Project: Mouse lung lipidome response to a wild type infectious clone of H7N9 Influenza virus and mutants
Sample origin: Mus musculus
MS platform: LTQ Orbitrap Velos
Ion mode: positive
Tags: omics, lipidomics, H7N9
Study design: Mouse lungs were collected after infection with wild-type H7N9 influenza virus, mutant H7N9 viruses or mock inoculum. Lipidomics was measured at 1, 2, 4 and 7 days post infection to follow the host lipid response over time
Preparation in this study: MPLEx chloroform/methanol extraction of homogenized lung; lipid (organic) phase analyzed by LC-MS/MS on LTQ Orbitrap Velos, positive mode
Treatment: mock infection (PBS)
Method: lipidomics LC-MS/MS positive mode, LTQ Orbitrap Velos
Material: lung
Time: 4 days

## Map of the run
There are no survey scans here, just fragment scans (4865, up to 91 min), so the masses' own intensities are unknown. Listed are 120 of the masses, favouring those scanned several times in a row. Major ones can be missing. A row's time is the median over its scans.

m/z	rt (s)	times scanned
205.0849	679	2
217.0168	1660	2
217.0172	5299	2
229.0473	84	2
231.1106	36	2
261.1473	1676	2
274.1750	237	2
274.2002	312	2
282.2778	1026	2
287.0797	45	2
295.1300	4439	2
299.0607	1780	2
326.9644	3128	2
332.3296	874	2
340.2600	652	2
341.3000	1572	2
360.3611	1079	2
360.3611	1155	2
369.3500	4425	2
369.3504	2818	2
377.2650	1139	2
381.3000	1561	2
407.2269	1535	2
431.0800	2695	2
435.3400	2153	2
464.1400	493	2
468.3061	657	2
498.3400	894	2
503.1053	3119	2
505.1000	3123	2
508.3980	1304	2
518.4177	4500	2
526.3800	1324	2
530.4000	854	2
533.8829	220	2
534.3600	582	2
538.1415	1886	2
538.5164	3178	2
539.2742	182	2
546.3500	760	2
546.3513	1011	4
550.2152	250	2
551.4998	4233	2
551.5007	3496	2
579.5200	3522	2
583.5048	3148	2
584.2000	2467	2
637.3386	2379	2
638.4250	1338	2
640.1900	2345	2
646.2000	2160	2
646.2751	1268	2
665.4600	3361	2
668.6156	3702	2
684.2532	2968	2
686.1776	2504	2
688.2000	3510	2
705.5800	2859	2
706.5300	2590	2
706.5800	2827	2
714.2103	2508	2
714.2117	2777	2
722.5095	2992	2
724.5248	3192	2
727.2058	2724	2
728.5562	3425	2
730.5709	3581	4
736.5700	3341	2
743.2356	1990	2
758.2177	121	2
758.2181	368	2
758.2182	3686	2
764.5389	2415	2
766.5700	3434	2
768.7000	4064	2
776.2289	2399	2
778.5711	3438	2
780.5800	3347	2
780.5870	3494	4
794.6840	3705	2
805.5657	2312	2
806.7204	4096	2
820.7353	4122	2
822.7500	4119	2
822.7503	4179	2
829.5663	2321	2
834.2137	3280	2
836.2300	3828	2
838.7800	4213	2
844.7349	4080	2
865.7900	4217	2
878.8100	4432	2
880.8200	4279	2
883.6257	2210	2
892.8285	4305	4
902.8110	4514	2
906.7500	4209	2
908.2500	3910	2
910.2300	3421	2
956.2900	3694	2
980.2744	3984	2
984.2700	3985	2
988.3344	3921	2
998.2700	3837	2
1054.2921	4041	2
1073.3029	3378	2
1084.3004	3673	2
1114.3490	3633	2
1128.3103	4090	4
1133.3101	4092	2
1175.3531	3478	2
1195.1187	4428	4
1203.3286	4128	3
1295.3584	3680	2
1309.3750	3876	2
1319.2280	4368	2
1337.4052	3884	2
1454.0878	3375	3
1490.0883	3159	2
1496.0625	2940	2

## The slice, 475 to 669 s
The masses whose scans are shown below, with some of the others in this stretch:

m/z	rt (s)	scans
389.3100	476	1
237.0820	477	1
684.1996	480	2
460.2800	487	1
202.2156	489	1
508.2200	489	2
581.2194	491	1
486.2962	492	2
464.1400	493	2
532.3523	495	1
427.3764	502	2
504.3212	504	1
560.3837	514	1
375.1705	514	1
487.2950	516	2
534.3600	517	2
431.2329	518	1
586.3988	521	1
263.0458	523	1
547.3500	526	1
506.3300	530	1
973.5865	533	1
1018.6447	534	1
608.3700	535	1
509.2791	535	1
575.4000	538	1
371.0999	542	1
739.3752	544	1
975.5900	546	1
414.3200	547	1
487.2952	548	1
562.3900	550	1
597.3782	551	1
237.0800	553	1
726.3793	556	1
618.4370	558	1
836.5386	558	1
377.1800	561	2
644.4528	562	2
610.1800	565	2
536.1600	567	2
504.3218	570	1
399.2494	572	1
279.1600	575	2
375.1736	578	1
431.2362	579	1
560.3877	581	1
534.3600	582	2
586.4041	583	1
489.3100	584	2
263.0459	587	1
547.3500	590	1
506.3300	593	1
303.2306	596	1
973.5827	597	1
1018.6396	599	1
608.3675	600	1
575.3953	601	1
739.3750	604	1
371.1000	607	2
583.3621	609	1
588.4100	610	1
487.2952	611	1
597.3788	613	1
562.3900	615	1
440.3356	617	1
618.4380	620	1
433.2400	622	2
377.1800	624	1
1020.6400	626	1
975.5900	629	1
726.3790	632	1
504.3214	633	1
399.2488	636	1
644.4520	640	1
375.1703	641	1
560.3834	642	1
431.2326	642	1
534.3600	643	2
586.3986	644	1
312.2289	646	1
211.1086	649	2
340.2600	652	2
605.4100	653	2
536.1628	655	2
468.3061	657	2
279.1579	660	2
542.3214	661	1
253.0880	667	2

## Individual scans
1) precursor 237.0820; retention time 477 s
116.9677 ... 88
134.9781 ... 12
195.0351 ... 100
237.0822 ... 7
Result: Reads as inorganic or metal-containing ion.

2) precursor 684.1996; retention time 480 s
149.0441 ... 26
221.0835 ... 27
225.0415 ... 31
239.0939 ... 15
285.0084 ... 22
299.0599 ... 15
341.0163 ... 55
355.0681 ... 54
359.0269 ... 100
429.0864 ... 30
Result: Reads as siloxane background ion.

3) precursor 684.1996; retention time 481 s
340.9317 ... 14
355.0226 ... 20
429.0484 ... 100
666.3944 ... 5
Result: Reads as siloxane background ion. A better scan would help confirm this.

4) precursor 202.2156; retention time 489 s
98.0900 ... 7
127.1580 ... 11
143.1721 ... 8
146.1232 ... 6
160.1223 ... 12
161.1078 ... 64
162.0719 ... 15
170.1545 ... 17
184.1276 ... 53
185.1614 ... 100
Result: Best ion formula, uncertain: C12H28NO+. Some main peaks are unassigned, so the spectrum may be mixed.

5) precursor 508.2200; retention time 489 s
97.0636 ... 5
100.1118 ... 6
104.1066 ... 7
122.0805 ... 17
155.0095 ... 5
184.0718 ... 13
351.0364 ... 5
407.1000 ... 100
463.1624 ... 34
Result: Precursor loses C2H7N to 463.1624. Fragments with one fitting formula: 122.0805 C4H12NO3+, 104.1066 C5H14NO+, 100.1118 C6H14N+.

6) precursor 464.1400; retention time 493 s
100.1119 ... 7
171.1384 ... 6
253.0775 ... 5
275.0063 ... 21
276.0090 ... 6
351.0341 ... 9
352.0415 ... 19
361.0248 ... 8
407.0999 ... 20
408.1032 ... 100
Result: Fragments with one fitting formula: 100.1119 C6H14N+.

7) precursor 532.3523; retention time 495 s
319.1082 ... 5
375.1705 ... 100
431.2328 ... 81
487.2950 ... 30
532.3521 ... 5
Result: Precursor loses C2H7N to 487.2950. Formula candidates: C31H51NO4P+, score 0.36.

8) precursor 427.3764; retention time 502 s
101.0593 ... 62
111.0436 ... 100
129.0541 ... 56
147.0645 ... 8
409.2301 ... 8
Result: Ion C26H51O4+, likely [M+H]+ of C26H50O4; structure open. Likely class: Fatty Acyls.
Assigned peaks:
  147.0645 C6H11O4+
  129.0541 C6H9O3+
  111.0436 C6H7O2+
  101.0593 C5H9O2+
Ranked candidates for C26H50O4 [M+H]+:
  bis(8-methylnonyl) hexanedioate, CC(C)CCCCCCCOC(=O)CCCCC(=O)OCCCCCCCC(C)C, p=0.21
  didecyl hexanedioate, CCCCCCCCCCOC(=O)CCCCC(=O)OCCCCCCCCCC, p=0.08
  bis(5-methyl-2-propan-2-ylhexyl) hexanedioate, CC(C)CCC(COC(=O)CCCCC(=O)OCC(CCC(C)C)C(C)C)C(C)C, p=0.03
  none of these, p=0.68

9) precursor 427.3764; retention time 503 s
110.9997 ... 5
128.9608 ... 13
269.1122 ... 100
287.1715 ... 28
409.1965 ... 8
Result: The ion is C26H51O4+. A better scan would help confirm this. Some main peaks are unassigned, so the spectrum may be mixed.

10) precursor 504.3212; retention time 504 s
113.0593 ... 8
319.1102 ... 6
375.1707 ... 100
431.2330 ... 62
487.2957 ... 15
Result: Best ion formula, uncertain: C29H47NO4P+.
Assigned peaks:
  487.2957 C29H44O4P+ loss of NH3
  431.2330 C25H36O4P+ loss of C4H11N
  375.1707 C21H28O4P+ loss of C8H19N
Ranked candidates for C29H43O4P [M+NH4]+:
  CC(C)(C)c1cc2c(c(C(C)(C)C)c1)OP(=O)(O)Oc1c(cc(C(C)(C)C)cc1C(C)(C)C)C2, p=0.29
  none of these, p=0.71

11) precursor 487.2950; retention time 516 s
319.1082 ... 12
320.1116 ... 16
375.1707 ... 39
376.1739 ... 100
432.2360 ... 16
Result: Best ion formula, uncertain: C29H44O4P+. Some main peaks are unassigned, so the spectrum may be mixed.

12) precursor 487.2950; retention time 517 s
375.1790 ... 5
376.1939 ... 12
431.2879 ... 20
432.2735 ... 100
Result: The ion is C29H44O4P+. A better scan would help confirm this. Some main peaks are unassigned, so the spectrum may be mixed.

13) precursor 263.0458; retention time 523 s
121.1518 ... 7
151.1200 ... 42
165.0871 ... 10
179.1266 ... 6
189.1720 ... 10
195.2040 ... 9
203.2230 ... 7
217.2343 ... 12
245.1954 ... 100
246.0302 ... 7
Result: Best ion formula, uncertain: C13H12O4P+. A better scan would help confirm this. Some main peaks are unassigned, so the spectrum may be mixed.

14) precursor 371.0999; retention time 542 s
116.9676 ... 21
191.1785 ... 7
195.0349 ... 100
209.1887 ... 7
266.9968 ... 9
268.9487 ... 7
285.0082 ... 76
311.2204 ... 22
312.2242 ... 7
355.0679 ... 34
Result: Reads as siloxane background ion.

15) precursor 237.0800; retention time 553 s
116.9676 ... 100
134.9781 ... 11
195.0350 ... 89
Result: Reads as inorganic or metal-containing ion.

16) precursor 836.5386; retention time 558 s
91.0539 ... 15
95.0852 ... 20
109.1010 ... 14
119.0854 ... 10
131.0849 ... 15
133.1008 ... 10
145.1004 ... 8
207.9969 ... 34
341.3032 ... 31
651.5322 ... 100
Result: Fragments are those of a phosphatidylserine. Mass fits PS 40:6, C46H78NO10P, as [M+H]+.
Assigned peaks:
  341.3032 C21H41O3+
  145.1004 C11H13+
  133.1008 C10H13+
  131.0849 C10H11+
  119.0854 C9H11+
  109.1010 C8H13+
  95.0852 C7H11+
  91.0539 C7H7+

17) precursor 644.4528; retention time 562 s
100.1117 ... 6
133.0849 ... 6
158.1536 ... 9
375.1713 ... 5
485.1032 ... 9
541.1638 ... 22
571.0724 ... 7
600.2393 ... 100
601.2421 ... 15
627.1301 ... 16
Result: Fragments with one fitting formula: 158.1536 C9H20NO+, 100.1117 C6H14N+.

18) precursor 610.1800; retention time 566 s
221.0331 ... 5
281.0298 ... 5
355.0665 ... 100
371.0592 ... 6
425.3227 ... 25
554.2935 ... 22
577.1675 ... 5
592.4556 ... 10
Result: Reads as siloxane background ion. A better scan would help confirm this.

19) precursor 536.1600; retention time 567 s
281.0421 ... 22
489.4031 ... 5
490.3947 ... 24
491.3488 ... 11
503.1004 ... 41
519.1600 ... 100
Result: Reads as siloxane background ion. A better scan would help confirm this.

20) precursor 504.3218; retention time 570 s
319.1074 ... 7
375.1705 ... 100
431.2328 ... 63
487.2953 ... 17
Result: Best ion formula, uncertain: C29H47NO4P+.
Assigned peaks:
  487.2953 C29H44O4P+ loss of NH3
  431.2328 C25H36O4P+ loss of C4H11N
  375.1705 C21H28O4P+ loss of C8H19N
  319.1074 C17H20O4P+ loss of C12H27N
Ranked candidates for C29H43O4P [M+NH4]+:
  CC(C)(C)c1cc2c(c(C(C)(C)C)c1)OP(=O)(O)Oc1c(cc(C(C)(C)C)cc1C(C)(C)C)C2, p=0.39
  none of these, p=0.61

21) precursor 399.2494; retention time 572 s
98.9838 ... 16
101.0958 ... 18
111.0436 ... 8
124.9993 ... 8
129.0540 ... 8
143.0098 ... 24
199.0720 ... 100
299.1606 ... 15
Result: [M+H]+ of C18H39O7P. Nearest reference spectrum Tri(butoxyethyl)phosphate, CCCCOCCOP(=O)(OCCOCCCC)OCCOCCCC; the fit is partial, so an isomer is as likely. Class: Organic acids and derivatives > Organic phosphoric acids and derivatives.
Assigned peaks:
  299.1606 C12H28O6P+ loss of C6H12O
  199.0720 C6H16O5P+
  143.0098 C2H8O5P+
  124.9993 C2H6O4P+

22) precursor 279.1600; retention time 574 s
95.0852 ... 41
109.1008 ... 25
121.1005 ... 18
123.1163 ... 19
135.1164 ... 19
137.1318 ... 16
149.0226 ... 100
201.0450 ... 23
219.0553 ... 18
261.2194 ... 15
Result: Fragments with one fitting formula: 137.1318 C10H17+, 135.1164 C10H15+, 123.1163 C9H15+, 121.1005 C9H13+, 109.1008 C8H13+, 95.0852 C7H11+. Formula candidates: C13H27O4S+, score 0.11.

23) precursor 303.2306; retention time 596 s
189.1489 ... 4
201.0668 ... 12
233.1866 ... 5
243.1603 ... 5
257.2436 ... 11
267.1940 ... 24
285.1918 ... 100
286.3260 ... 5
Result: Best ion formula, uncertain: C20H31O2+. A better scan would help confirm this. Some main peaks are unassigned, so the spectrum may be mixed.

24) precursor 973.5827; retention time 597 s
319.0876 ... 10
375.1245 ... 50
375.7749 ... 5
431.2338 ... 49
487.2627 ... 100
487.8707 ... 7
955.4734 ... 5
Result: Best ion formula, uncertain: C58H87O8P2+. Another ion of the same compound would help confirm this.
Assigned peaks:
  487.2627 C35H35O2+

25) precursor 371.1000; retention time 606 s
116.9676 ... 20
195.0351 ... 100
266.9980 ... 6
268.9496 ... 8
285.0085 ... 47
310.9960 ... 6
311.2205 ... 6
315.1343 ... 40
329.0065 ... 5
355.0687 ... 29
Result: Reads as siloxane background ion.

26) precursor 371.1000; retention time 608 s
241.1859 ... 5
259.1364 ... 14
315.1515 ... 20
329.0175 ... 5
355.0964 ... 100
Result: Reads as siloxane background ion. A better scan would help confirm this.

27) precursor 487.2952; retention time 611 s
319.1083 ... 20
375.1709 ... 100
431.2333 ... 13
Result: Ion C29H44O4P+, likely [M+H]+ of C29H43O4P; structure open. Likely class: Organic phosphoric acids and derivatives.
Assigned peaks:
  431.2333 C25H36O4P+ loss of C4H8
  375.1709 C21H28O4P+ loss of C8H16
  319.1083 C17H20O4P+ loss of C12H24
Ranked candidates for C29H43O4P [M+H]+:
  CC(C)(C)c1cc2c(c(C(C)(C)C)c1)OP(=O)(O)Oc1c(cc(C(C)(C)C)cc1C(C)(C)C)C2, p=0.45
  CC(C)(C)c1ccc2c(C(C)(C)C)c1Cc1c(C(C)(C)C)ccc(c1C(C)(C)C)OP(=O)(O)O2, p=0.04
  COP1(=O)Oc2c(cc(C(C)(C)C)cc2C(C)(C)C)-c2cc(C(C)(C)C)cc(C(C)(C)C)c2O1, p=0.04
  CC(C)(C)c1cc2c(c(C(C)(C)C)c1)Cc1c(cc(C(C)(C)C)cc1C(C)(C)C)OP(=O)(O)O2, p=0.04
  none of these, p=0.43

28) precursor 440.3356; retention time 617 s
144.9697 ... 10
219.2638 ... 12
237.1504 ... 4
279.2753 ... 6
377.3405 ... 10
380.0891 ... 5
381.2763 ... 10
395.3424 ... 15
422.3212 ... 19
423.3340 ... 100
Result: Best ion formula, uncertain: C25H46NO5+.
Assigned peaks:
  423.3340 C25H45NO4+•

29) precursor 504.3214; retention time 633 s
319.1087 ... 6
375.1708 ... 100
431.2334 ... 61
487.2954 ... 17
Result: Best ion formula, uncertain: C29H47NO4P+.
Assigned peaks:
  487.2954 C29H44O4P+ loss of NH3
  431.2334 C25H36O4P+ loss of C4H11N
  375.1708 C21H28O4P+ loss of C8H19N
  319.1087 C17H20O4P+ loss of C12H27N
Ranked candidates for C29H43O4P [M+NH4]+:
  CC(C)(C)c1cc2c(c(C(C)(C)C)c1)OP(=O)(O)Oc1c(cc(C(C)(C)C)cc1C(C)(C)C)C2, p=0.39
  none of these, p=0.61

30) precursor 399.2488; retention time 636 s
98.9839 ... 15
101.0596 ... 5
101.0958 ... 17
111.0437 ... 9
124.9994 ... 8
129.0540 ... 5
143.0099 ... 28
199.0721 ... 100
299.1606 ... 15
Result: Formula C18H39O7P, ion [M+H]+. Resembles Tri(butoxyethyl)phosphate (CCCCOCCOP(=O)(OCCOCCCC)OCCOCCCC) but not peak for peak; possibly an isomer. Class: Organic acids and derivatives / Organic phosphoric acids and derivatives.
Assigned peaks:
  299.1606 C12H28O6P+ loss of C6H12O
  199.0721 C6H16O5P+
  143.0099 C2H8O5P+
  124.9994 C2H6O4P+

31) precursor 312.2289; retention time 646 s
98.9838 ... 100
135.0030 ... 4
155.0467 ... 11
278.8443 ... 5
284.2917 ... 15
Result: Best ion formula, uncertain: C14H35NO4P+. Likely class: Organic phosphoric acids and derivatives. A better scan would help confirm this.
Assigned peaks:
  155.0467 C4H12O4P+ loss of C10H23N
  98.9838 H4O4P+

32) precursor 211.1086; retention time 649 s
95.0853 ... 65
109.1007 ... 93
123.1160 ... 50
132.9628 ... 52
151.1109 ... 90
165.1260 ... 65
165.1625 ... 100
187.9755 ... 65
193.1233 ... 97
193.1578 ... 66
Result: Best ion formula, uncertain: C8H20O4P+. A better scan would help confirm this.

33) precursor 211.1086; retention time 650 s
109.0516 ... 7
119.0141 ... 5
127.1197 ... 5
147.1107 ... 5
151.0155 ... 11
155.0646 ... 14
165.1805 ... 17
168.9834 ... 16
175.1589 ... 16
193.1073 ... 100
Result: Best ion formula, uncertain: C8H20O4P+. A better scan would help confirm this. Some main peaks are unassigned, so the spectrum may be mixed.

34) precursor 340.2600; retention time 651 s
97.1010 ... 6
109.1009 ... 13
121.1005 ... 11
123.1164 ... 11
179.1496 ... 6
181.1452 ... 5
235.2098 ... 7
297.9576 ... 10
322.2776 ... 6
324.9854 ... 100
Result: Fragments with one fitting formula: 123.1164 C9H15+, 121.1005 C9H13+, 109.1009 C8H13+, 97.1010 C7H13+.

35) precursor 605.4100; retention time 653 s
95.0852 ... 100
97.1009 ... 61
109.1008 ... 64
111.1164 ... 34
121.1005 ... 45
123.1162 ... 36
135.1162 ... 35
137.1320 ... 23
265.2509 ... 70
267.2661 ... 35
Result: Fragments with one fitting formula: 137.1320 C10H17+, 135.1162 C10H15+, 123.1162 C9H15+, 121.1005 C9H13+, 111.1164 C8H15+, 109.1008 C8H13+, 97.1009 C7H13+, 95.0852 C7H11+.

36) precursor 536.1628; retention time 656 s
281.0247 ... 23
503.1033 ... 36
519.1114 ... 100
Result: Reads as siloxane background ion. A better scan would help confirm this.

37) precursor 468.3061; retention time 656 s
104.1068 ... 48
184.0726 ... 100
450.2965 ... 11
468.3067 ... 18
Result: lysophosphatidylcholine; LPC 14:0; C22H46NO7P; [M+H]+. The spectrum gives chain length, not branching or attachment site.
Assigned peaks:
  468.3067 precursor
  450.2965 C22H45NO6P+ loss of H2O
  184.0726 C5H15NO4P+
  104.1068 C5H14NO+

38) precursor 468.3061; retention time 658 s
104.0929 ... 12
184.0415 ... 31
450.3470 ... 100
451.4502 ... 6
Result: The ion is C22H47NO7P+. Some main peaks are unassigned, so the spectrum may be mixed.

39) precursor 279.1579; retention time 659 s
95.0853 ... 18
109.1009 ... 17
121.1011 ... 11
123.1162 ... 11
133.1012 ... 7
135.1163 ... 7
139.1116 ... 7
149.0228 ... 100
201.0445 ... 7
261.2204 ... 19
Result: Ion C16H23O4+, likely [M+H]+ of C16H22O4; structure open. Likely class: Benzene and substituted derivatives.
Assigned peaks:
  149.0228 C8H5O3+ loss of C8H18O
  139.1116 C9H15O+ loss of C7H8O3
  135.1163 C10H15+ loss of C6H8O4
  133.1012 C10H13+ loss of C6H10O4
  123.1162 C9H15+ loss of C7H8O4
  121.1011 C9H13+ loss of C7H10O4
  109.1009 C8H13+ loss of C8H10O4
  95.0853 C7H11+ loss of C9H12O4
Ranked candidates for C16H22O4 [M+H]+:
  Dibutyl phthalate, CCCCOC(=O)c1ccccc1C(=O)OCCCC, p=0.20
  Diisobutyl phthalate, CC(C)COC(=O)c1ccccc1C(=O)OCC(C)C, p=0.11
  MEHP, CCCCC(CC)COC(=O)c1ccccc1C(=O)O, p=0.06
  Octyl hydrogen phthalate, CCCCCCCCOC(=O)c1ccccc1C(=O)O, p=0.04
  none of these, p=0.59

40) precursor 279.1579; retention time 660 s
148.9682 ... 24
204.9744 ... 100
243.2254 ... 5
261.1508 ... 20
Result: The ion is C16H23O4+. A better scan would help confirm this. Some main peaks are unassigned, so the spectrum may be mixed.

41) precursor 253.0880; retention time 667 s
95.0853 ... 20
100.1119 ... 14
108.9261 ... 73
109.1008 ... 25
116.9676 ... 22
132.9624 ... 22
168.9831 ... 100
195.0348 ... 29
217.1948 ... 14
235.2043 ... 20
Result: Fragments with one fitting formula: 109.1008 C8H13+, 95.0853 C7H11+.

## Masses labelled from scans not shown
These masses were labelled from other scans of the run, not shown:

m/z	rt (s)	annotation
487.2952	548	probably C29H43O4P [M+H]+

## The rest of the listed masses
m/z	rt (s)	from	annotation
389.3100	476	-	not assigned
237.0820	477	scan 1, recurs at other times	probably an inorganic or metal-containing ion (perhaps background, or a peak's tail)
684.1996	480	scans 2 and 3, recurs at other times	probably a siloxane background ion (perhaps background, or a peak's tail)
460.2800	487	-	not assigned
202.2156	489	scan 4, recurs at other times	tentatively C12H28NO+ (the spectrum may be mixed) (perhaps background, or a peak's tail)
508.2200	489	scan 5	not assigned
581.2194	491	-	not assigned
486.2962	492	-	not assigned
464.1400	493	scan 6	not assigned
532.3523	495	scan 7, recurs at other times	not assigned (perhaps background, or a peak's tail)
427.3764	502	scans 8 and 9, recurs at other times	probably C26H50O4 [M+H]+ (perhaps background, or a peak's tail)
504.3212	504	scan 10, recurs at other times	tentatively C29H47NO4P+ (perhaps background, or a peak's tail)
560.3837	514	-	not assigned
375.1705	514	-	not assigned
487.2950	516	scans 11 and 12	tentatively C29H44O4P+ (the spectrum may be mixed)
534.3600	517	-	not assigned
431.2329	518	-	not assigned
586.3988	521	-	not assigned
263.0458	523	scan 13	tentatively C13H12O4P+ (the spectrum may be mixed)
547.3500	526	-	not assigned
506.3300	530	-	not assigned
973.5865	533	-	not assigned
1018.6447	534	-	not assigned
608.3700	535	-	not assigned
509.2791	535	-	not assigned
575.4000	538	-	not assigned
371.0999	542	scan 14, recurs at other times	probably a siloxane background ion (perhaps background, or a peak's tail)
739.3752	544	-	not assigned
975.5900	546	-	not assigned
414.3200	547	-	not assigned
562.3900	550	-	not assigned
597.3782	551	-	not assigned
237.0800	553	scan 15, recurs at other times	probably an inorganic or metal-containing ion (perhaps background, or a peak's tail)
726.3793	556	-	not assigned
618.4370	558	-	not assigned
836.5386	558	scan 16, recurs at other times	PS 40:6, C46H78NO10P [M+H]+ (perhaps background, or a peak's tail)
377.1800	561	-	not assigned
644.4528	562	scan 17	not assigned
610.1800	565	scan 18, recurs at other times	probably a siloxane background ion (perhaps background, or a peak's tail)
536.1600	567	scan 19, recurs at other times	probably a siloxane background ion (perhaps background, or a peak's tail)
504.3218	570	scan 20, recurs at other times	tentatively C29H47NO4P+ (perhaps background, or a peak's tail)
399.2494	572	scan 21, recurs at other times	tentatively Tri(butoxyethyl)phosphate or an isomer, C18H39O7P [M+H]+, usually a lab contaminant (perhaps background, or a peak's tail)
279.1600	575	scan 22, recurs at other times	not assigned (perhaps background, or a peak's tail)
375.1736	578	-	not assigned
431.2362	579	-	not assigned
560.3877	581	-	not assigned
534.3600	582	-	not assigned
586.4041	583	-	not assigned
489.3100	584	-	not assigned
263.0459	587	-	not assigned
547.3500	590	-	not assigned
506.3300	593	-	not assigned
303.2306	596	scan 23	tentatively C20H31O2+ (the spectrum may be mixed)
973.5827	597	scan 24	tentatively C58H87O8P2+
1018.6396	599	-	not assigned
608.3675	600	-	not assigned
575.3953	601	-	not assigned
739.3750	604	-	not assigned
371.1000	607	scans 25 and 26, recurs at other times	probably a siloxane background ion (perhaps background, or a peak's tail)
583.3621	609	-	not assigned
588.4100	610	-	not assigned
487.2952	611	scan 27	probably C29H43O4P [M+H]+
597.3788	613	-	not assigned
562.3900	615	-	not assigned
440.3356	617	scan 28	tentatively C25H46NO5+
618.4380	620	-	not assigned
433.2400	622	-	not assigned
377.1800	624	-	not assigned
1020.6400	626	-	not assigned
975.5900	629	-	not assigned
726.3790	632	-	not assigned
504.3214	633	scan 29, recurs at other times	tentatively C29H47NO4P+ (perhaps background, or a peak's tail)
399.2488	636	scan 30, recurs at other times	tentatively Tri(butoxyethyl)phosphate or an isomer, C18H39O7P [M+H]+, usually a lab contaminant (perhaps background, or a peak's tail)
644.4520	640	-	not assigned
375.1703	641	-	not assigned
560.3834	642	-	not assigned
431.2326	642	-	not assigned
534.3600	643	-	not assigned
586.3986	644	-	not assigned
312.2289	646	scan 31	tentatively C14H35NO4P+
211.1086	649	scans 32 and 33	tentatively C8H20O4P+
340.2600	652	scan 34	not assigned
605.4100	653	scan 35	not assigned
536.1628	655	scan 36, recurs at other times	probably a siloxane background ion (perhaps background, or a peak's tail)
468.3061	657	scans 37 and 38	LPC 14:0, C22H46NO7P [M+H]+
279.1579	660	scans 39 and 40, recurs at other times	probably C16H22O4 [M+H]+ (perhaps background, or a peak's tail)
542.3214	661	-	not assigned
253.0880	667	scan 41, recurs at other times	not assigned (perhaps background, or a peak's tail)